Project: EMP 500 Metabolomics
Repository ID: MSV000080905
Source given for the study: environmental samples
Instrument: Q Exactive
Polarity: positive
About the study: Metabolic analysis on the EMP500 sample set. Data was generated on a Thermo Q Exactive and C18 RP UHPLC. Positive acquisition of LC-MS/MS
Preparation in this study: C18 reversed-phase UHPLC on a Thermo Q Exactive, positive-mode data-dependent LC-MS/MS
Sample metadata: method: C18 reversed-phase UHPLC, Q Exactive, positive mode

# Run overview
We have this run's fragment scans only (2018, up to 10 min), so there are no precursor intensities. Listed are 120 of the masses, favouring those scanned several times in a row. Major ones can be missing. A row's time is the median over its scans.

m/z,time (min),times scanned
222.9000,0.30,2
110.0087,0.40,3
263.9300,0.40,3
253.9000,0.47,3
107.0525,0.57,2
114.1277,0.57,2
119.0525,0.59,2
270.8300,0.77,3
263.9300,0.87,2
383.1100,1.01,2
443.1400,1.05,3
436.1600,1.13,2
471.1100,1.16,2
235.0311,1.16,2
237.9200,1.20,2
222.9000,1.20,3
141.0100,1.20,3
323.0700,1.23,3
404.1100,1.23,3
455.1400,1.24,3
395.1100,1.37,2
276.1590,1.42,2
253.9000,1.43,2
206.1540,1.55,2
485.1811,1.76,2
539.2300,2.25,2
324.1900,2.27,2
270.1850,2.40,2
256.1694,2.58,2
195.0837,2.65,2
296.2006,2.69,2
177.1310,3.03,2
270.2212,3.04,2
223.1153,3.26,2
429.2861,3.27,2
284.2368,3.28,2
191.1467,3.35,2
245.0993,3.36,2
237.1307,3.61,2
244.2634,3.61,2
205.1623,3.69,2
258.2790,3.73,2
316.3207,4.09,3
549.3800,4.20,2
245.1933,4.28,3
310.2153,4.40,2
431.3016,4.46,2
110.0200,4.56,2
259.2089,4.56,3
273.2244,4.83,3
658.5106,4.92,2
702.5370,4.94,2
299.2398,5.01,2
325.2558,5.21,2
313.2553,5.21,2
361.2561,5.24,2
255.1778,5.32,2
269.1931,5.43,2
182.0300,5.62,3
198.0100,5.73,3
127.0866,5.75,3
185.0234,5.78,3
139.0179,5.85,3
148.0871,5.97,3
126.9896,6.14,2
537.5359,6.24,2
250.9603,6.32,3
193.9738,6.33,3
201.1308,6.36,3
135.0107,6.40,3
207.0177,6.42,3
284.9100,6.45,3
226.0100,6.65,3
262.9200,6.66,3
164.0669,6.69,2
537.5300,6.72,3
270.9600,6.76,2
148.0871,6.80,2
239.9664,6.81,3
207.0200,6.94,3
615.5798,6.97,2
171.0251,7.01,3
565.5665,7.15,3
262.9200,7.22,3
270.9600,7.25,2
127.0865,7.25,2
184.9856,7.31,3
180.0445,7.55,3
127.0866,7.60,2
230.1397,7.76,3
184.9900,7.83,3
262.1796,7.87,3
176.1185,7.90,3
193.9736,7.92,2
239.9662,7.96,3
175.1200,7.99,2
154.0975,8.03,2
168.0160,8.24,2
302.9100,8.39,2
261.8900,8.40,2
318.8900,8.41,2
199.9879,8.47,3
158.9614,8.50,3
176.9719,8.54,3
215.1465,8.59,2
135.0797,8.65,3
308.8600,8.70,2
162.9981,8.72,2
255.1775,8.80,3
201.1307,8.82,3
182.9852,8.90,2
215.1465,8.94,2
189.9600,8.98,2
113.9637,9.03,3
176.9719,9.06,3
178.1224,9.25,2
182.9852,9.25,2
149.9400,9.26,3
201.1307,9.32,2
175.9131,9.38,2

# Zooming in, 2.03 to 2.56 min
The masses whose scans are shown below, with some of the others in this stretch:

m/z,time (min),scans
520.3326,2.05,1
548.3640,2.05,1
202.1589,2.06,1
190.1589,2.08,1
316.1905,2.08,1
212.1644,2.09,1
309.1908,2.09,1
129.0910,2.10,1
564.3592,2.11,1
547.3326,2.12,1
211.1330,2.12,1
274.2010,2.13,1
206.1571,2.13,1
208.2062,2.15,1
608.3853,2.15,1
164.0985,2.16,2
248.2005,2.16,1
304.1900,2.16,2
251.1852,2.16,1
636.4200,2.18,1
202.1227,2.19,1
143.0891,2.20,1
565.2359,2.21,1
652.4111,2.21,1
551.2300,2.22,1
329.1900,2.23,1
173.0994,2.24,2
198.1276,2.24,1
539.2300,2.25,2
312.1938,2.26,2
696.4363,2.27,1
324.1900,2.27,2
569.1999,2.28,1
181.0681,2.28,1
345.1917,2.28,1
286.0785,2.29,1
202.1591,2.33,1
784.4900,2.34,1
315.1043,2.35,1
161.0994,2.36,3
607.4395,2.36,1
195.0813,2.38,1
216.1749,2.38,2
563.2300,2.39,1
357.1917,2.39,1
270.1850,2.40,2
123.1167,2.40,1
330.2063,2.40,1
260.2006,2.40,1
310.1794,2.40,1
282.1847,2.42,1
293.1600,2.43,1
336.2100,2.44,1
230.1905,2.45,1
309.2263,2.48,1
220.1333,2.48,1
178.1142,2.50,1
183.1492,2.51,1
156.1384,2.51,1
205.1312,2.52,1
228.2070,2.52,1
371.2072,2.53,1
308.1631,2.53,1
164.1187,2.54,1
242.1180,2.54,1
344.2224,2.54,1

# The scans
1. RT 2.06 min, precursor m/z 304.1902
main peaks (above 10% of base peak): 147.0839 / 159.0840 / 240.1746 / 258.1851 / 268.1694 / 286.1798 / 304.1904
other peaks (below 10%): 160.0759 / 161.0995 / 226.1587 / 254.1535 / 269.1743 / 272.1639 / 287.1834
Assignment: Ion formula probably C18H26NO3+.
Annotated peaks:
- m/z 160.0759 C10H10NO+
- m/z 226.1587 C16H20N+
- m/z 240.1746 C17H22N+
- m/z 254.1535 C17H20NO+
- m/z 258.1851 C17H24NO+
- m/z 268.1694 C18H22NO+
- m/z 272.1639 C17H22NO2+
- m/z 286.1798 C18H24NO2+
- m/z 304.1904 precursor

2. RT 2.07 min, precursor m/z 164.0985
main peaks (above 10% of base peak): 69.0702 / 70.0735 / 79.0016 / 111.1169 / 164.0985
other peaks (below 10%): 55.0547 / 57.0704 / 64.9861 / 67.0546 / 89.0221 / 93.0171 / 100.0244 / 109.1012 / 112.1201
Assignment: No annotation.

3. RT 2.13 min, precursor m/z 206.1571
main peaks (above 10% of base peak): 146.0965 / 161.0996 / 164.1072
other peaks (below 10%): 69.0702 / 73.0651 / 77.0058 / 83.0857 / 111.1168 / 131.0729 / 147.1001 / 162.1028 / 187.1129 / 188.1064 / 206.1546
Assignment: Ion formula probably C10H24NOS+. This ion alone may not settle the call. Much of the strong signal is not assigned to this ion.

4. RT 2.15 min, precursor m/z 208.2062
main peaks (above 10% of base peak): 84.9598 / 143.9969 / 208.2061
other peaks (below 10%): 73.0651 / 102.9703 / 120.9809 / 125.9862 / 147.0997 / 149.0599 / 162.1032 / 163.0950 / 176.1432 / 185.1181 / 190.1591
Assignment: Ion formula probably C14H26N+. This ion alone may not settle the call.

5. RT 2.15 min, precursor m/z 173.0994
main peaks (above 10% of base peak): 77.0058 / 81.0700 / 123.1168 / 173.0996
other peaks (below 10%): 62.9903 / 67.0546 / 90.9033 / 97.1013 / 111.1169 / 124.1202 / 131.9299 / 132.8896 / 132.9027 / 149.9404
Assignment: Ion C9H17OS+, likely [M+H]+ of C9H16OS; structure open.
Annotated peaks:
- m/z 62.9903 CH3OS+
- m/z 67.0546 C5H7+
- m/z 77.0058 C2H5OS+
- m/z 81.0700 C6H9+
- m/z 97.1013 C7H13+
- m/z 111.1169 C8H15+
- m/z 123.1168 C9H15+
- m/z 173.0996 precursor

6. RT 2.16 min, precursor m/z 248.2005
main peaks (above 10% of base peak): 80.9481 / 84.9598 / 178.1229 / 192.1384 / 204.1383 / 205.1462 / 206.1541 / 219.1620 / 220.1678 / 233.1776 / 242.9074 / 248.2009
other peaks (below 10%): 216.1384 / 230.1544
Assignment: Ion C16H26NO+, likely [M+H]+ of C16H25NO; structure open.
Annotated peaks:
- m/z 178.1229 C11H16NO+
- m/z 192.1384 C12H18NO+
- m/z 204.1383 C13H18NO+
- m/z 205.1462 C13H19NO+•
- m/z 206.1541 C13H20NO+
- m/z 219.1620 C14H21NO+•
- m/z 233.1776 C15H23NO+•
- m/z 248.2009 precursor

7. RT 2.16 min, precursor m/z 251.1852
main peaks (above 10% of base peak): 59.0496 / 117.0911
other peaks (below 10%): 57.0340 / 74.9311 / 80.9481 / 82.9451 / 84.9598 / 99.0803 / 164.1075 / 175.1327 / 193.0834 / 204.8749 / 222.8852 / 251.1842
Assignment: Tentatively Tetrapropylene glycol, CC(O)COC(C)COC(C)COC(C)CO (C12H26O5, [M+H]+).
Possible structures for C12H26O5 [M+H]+ (probability):
- 52% Tetrapropylene glycol, CC(O)COC(C)COC(C)COC(C)CO
- 7% CC(O)COCC(C)OC(C)COCC(C)O
- 6% 1-[2-[2-(2-hydroxypropoxy)propoxy]propoxy]propan-2-ol, CC(O)COCC(C)OCC(C)OCC(C)O
- 4% 3-[3-[3-(3-hydroxypropoxy)propoxy]propoxy]propan-1-ol, OCCCOCCCOCCCOCCCO
- 31% none of these
Annotated peaks:
- m/z 57.0340 C3H5O+
- m/z 59.0496 C3H7O+
- m/z 117.0911 C6H13O2+
- m/z 251.1842 precursor

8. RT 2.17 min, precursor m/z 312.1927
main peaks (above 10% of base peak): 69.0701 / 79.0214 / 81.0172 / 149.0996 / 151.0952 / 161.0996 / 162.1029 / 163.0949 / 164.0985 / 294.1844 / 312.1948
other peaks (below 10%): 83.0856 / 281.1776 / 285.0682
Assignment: Low-mass fragments fit 83.0856 C6H11+, 69.0701 C5H9+.

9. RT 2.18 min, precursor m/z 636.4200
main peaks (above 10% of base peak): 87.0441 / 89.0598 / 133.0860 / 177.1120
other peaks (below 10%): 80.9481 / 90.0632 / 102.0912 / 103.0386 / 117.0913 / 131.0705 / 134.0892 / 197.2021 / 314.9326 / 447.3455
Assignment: Low-mass fragments fit 133.0860 C6H13O3+, 102.0912 C5H12NO+, 89.0598 C4H9O2+, 87.0441 C4H7O2+. Often a marker: 133.0860 (polyethylene glycol unit), 89.0598 (polyethylene glycol unit); isomers are possible. Candidate ion formulas, none certain: C34H58N3O8+, score 0.08.

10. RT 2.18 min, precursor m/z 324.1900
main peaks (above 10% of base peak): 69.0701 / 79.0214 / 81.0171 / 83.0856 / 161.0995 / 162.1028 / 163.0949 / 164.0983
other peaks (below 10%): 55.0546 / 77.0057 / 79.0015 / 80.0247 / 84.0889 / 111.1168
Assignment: Low-mass fragments fit 111.1168 C8H15+, 83.0856 C6H11+, 69.0701 C5H9+.

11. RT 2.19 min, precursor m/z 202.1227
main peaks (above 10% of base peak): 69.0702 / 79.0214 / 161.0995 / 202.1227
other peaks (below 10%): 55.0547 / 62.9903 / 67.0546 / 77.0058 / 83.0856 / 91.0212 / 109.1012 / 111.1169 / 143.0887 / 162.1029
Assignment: Low-mass fragments fit 83.0856 C6H11+, 69.0702 C5H9+.

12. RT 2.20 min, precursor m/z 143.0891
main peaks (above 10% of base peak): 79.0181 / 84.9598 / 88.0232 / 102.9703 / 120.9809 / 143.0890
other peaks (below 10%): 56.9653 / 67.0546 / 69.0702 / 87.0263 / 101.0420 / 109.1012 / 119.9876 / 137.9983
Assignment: Ion formula C8H15S+; adduct and structure open. This ion alone may not settle the call. Much of the strong signal is not assigned to this ion.

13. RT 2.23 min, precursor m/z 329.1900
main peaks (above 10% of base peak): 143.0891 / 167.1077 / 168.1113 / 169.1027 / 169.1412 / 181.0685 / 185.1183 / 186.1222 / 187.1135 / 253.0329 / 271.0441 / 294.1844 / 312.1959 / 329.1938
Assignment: Unassigned.

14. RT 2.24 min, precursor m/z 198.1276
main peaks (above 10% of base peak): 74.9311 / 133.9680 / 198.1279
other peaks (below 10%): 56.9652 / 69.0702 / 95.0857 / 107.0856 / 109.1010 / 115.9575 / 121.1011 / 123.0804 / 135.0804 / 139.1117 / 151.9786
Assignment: Ion formula C14H16N+; adduct and structure open. This scan alone may not settle the call.

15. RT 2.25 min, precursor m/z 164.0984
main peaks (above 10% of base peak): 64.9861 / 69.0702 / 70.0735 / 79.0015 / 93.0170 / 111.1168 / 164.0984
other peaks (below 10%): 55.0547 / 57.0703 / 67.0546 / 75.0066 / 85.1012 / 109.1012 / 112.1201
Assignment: No annotation.

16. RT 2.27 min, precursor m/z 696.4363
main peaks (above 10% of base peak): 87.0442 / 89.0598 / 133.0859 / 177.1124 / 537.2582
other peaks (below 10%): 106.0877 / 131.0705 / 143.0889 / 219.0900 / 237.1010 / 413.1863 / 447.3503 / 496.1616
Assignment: [M+NH4]+ of C30H62O16, probably HO-PEG15-OH, OCCOCCOCCOCCOCCOCCOCCOCCOCCOCCOCCOCCOCCOCCOCCO.
Possible structures for C30H62O16 [M+NH4]+ (probability):
- 87% HO-PEG15-OH, OCCOCCOCCOCCOCCOCCOCCOCCOCCOCCOCCOCCOCCOCCOCCO
- 13% none of these
Annotated peaks:
- m/z 87.0442 C4H7O2+
- m/z 89.0598 C4H9O2+ (*CCOCCO)
- m/z 133.0859 C6H13O3+ (*CCOCCOCCO)
- m/z 177.1124 C8H17O4+ (*CCOCCOCCOCCO)

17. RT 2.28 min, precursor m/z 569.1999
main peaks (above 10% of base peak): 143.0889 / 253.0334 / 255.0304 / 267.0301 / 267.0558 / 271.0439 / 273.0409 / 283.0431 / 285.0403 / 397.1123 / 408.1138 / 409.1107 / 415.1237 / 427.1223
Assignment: Unknown.

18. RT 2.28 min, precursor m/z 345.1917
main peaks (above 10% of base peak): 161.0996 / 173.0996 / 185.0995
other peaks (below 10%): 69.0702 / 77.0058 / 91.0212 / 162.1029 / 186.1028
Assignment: Elutes with scan 5, and together they fit one molecule, C9H16OS, as [M+H]+ there and [2M+H]+ here. Going by this scan only: Candidate ion formulas, none certain: C18H33O2S2+, score 0.09.

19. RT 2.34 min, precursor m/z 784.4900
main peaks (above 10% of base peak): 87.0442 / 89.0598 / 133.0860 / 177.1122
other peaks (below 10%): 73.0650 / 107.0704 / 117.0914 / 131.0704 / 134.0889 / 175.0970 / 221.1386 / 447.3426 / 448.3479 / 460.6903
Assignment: [M+NH4]+ of C34H70O18, probably HO-PEG17-OH, OCCOCCOCCOCCOCCOCCOCCOCCOCCOCCOCCOCCOCCOCCOCCOCCOCCO. Likely class: Organooxygen compounds.
Possible structures for C34H70O18 [M+NH4]+ (probability):
- 87% HO-PEG17-OH, OCCOCCOCCOCCOCCOCCOCCOCCOCCOCCOCCOCCOCCOCCOCCOCCOCCO
- 13% none of these
Annotated peaks:
- m/z 87.0442 C4H7O2+
- m/z 89.0598 C4H9O2+ (*CCOCCO)
- m/z 131.0704 C6H11O3+
- m/z 133.0860 C6H13O3+ (*CCOCCOCCO)
- m/z 177.1122 C8H17O4+ (*CCOCCOCCOCCO)

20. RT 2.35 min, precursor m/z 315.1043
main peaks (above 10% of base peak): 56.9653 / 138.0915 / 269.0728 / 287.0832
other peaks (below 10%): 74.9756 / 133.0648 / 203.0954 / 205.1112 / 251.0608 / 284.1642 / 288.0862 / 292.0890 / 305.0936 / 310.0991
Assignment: Probably not a sample metabolite as such: calcium adduct ion, CaC12H23N2O3S+.

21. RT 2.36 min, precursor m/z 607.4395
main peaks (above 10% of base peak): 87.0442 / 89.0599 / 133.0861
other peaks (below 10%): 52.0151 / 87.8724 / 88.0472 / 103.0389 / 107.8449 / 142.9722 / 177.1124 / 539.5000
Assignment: Low-mass fragments fit 133.0861 C6H13O3+, 89.0599 C4H9O2+, 87.0442 C4H7O2+. Often a marker: 133.0861 (polyethylene glycol unit), 89.0599 (polyethylene glycol unit); isomers are possible.

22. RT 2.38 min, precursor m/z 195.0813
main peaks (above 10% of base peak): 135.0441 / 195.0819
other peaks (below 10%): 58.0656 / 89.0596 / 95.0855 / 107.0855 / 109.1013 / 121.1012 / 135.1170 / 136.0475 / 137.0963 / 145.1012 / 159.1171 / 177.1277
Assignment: Ion formula C9H16NaOS+; adduct and structure open. This ion alone may not settle the call.

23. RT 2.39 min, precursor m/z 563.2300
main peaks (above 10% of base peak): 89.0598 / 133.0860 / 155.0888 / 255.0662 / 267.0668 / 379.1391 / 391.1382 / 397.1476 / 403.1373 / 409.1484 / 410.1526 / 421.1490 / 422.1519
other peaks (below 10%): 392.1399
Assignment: Low-mass fragments fit 133.0860 C6H13O3+, 89.0598 C4H9O2+. Often a marker: 89.0598 (polyethylene glycol unit); isomers are possible.

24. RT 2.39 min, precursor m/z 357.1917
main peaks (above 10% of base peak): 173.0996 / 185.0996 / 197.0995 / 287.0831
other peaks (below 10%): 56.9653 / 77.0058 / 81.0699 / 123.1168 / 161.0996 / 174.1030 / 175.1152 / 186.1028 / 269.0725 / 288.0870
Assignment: Candidate ion formulas, none certain: C19H33O2S2+, score 0.32.

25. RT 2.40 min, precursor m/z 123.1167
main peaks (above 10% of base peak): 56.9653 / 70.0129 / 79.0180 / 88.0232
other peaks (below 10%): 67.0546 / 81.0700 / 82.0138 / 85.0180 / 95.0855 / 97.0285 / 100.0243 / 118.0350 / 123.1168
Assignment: Ion formula probably C9H15+. Much of the strong signal is not assigned to this ion.

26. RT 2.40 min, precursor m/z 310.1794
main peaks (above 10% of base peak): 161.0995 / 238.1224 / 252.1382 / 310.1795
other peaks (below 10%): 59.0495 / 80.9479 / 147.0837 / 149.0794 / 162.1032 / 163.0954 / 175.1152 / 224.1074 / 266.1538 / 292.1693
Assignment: Ion formula probably C20H24NO2+. This scan alone may not settle the call.
Annotated peaks:
- m/z 59.0495 C3H7O+
- m/z 224.1074 C15H14NO+
- m/z 238.1224 C16H16NO+
- m/z 252.1382 C17H18NO+
- m/z 266.1538 C18H20NO+
- m/z 292.1693 C20H22NO+
- m/z 310.1795 precursor

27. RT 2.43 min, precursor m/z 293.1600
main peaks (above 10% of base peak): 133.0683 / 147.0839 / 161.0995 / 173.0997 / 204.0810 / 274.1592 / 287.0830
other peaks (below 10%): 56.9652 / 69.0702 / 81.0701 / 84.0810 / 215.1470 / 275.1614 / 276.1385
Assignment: Ion formula probably C14H29O2S2+. This ion alone may not settle the call.
Annotated peaks:
- m/z 69.0702 C5H9+
- m/z 81.0701 C6H9+
- m/z 133.0683 C6H13OS+
- m/z 147.0839 C7H15OS+
- m/z 161.0995 C8H17OS+
- m/z 173.0997 C9H17OS+
- m/z 215.1470 C12H23OS+

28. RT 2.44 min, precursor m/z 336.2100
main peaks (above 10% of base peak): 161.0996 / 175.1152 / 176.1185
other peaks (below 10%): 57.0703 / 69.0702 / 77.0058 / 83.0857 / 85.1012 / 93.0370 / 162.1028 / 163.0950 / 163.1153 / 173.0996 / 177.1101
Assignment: Candidate ion formulas, none certain: C18H30N3OS+, score 0.70. The first would be C18H29N3OS as [M+H]+. If C18H30N3OS+: peaks explained: 175.1152 C9H19OS+, 173.0996 C9H17OS+, 161.0996 C8H17OS+, 77.0058 C2H5OS+, 69.0702 C5H9+.

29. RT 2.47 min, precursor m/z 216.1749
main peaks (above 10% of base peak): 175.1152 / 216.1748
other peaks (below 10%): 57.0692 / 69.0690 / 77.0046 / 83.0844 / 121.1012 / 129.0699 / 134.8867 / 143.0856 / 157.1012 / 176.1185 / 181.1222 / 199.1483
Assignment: Ion formula probably C15H22N+.

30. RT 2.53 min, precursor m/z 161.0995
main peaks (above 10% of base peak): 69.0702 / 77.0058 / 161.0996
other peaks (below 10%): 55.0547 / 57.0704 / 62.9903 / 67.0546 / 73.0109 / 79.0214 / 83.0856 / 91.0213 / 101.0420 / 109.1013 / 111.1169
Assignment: Ion C8H17OS+, likely [M+H]+ of C8H16OS; structure open.
Possible structures for C8H16OS [M+H]+ (probability):
- 22% 1-sulfinyloctane, CCCCCCCC=S=O
- 4% 3-butyl-1-oxido-2,3,4,5-tetrahydrothiophen-1-ium, CCCCC1CC[S+]([O-])C1
- 4% 2,4,6-trimethylthiane 1-oxide, CC1CC(C)S(=O)C(C)C1
- 70% none of these
Annotated peaks:
- m/z 55.0547 C4H7+
- m/z 57.0704 C4H9+
- m/z 62.9903 CH3OS+
- m/z 67.0546 C5H7+
- m/z 69.0702 C5H9+
- m/z 73.0109 C3H5S+
- m/z 77.0058 C2H5OS+
- m/z 79.0214 C2H7OS+
- m/z 83.0856 C6H11+
- m/z 91.0213 C3H7OS+
- m/z 101.0420 C5H9S+
- m/z 109.1013 C8H13+
- m/z 111.1169 C8H15+
- m/z 161.0996 precursor

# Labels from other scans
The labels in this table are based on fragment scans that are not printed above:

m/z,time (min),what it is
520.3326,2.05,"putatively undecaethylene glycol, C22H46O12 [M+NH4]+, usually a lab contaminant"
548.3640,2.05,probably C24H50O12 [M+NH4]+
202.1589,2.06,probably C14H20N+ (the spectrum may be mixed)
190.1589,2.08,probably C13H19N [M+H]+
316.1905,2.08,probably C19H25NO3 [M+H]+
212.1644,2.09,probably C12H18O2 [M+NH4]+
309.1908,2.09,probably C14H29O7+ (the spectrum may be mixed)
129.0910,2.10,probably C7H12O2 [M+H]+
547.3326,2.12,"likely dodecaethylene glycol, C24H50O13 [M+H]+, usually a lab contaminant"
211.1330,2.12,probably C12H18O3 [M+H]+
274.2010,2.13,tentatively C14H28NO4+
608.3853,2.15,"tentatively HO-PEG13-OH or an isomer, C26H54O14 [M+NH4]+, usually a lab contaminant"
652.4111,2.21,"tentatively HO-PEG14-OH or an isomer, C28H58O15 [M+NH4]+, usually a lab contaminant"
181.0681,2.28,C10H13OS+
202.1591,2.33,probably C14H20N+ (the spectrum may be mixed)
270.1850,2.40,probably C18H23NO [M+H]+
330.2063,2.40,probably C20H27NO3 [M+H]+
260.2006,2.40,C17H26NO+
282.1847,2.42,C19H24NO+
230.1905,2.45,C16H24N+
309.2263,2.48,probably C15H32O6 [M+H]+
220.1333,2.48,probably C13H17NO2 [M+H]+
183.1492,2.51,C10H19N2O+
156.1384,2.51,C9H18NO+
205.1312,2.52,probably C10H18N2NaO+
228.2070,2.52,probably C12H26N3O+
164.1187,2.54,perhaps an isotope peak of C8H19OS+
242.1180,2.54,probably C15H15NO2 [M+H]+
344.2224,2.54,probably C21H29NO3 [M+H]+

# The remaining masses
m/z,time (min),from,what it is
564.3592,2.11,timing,"probably [M+NH4]+ of the molecule that gives 547.3326 (likely dodecaethylene glycol), usually a lab contaminant"
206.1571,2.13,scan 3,tentatively C10H24NOS+ (the spectrum may be mixed)
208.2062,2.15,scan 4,tentatively C14H26N+
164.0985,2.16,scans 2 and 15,no label
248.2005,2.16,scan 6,probably C16H25NO [M+H]+
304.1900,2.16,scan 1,tentatively C18H26NO3+
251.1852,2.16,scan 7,"tentatively Tetrapropylene glycol, C12H26O5 [M+H]+, usually a lab contaminant"
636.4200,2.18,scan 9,no label
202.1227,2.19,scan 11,no label
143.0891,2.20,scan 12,probably C8H15S+ (the spectrum may be mixed)
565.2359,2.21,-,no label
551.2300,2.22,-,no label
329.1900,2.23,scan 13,no label
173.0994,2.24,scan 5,probably C9H16OS [M+H]+
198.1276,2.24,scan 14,probably C14H16N+
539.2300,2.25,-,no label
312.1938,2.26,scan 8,no label
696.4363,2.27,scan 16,"likely HO-PEG15-OH, C30H62O16 [M+NH4]+, usually a lab contaminant"
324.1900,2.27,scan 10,no label
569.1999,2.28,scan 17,no label
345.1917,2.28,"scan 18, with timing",probably [2M+H]+ of the molecule that gives 173.0994 (C9H16OS)
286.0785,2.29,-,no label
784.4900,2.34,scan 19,"likely HO-PEG17-OH, C34H70O18 [M+NH4]+, usually a lab contaminant"
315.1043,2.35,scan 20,probably a calcium adduct ion
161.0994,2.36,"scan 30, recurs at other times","probably C8H16OS [M+H]+ (perhaps background, or a peak's tail)"
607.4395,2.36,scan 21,no label
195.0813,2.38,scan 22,probably C9H16NaOS+
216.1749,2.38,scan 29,tentatively C15H22N+
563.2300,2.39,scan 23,no label
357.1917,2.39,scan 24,no label
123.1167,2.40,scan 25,tentatively C9H15+ (the spectrum may be mixed)
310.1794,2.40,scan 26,tentatively C20H24NO2+
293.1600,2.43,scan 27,tentatively C14H29O2S2+
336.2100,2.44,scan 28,no label
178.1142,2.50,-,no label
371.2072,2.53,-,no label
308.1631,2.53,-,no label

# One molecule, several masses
- At 2.12 min, 2 masses probably come from one molecule, likely dodecaethylene glycol (C24H50O13), usually a lab contaminant: 547.3326 [M+H]+ and 564.3592 [M+NH4]+.
- At 2.24 min, 2 masses probably come from one molecule, C9H16OS: 173.0994 [M+H]+ and 345.1917 [2M+H]+.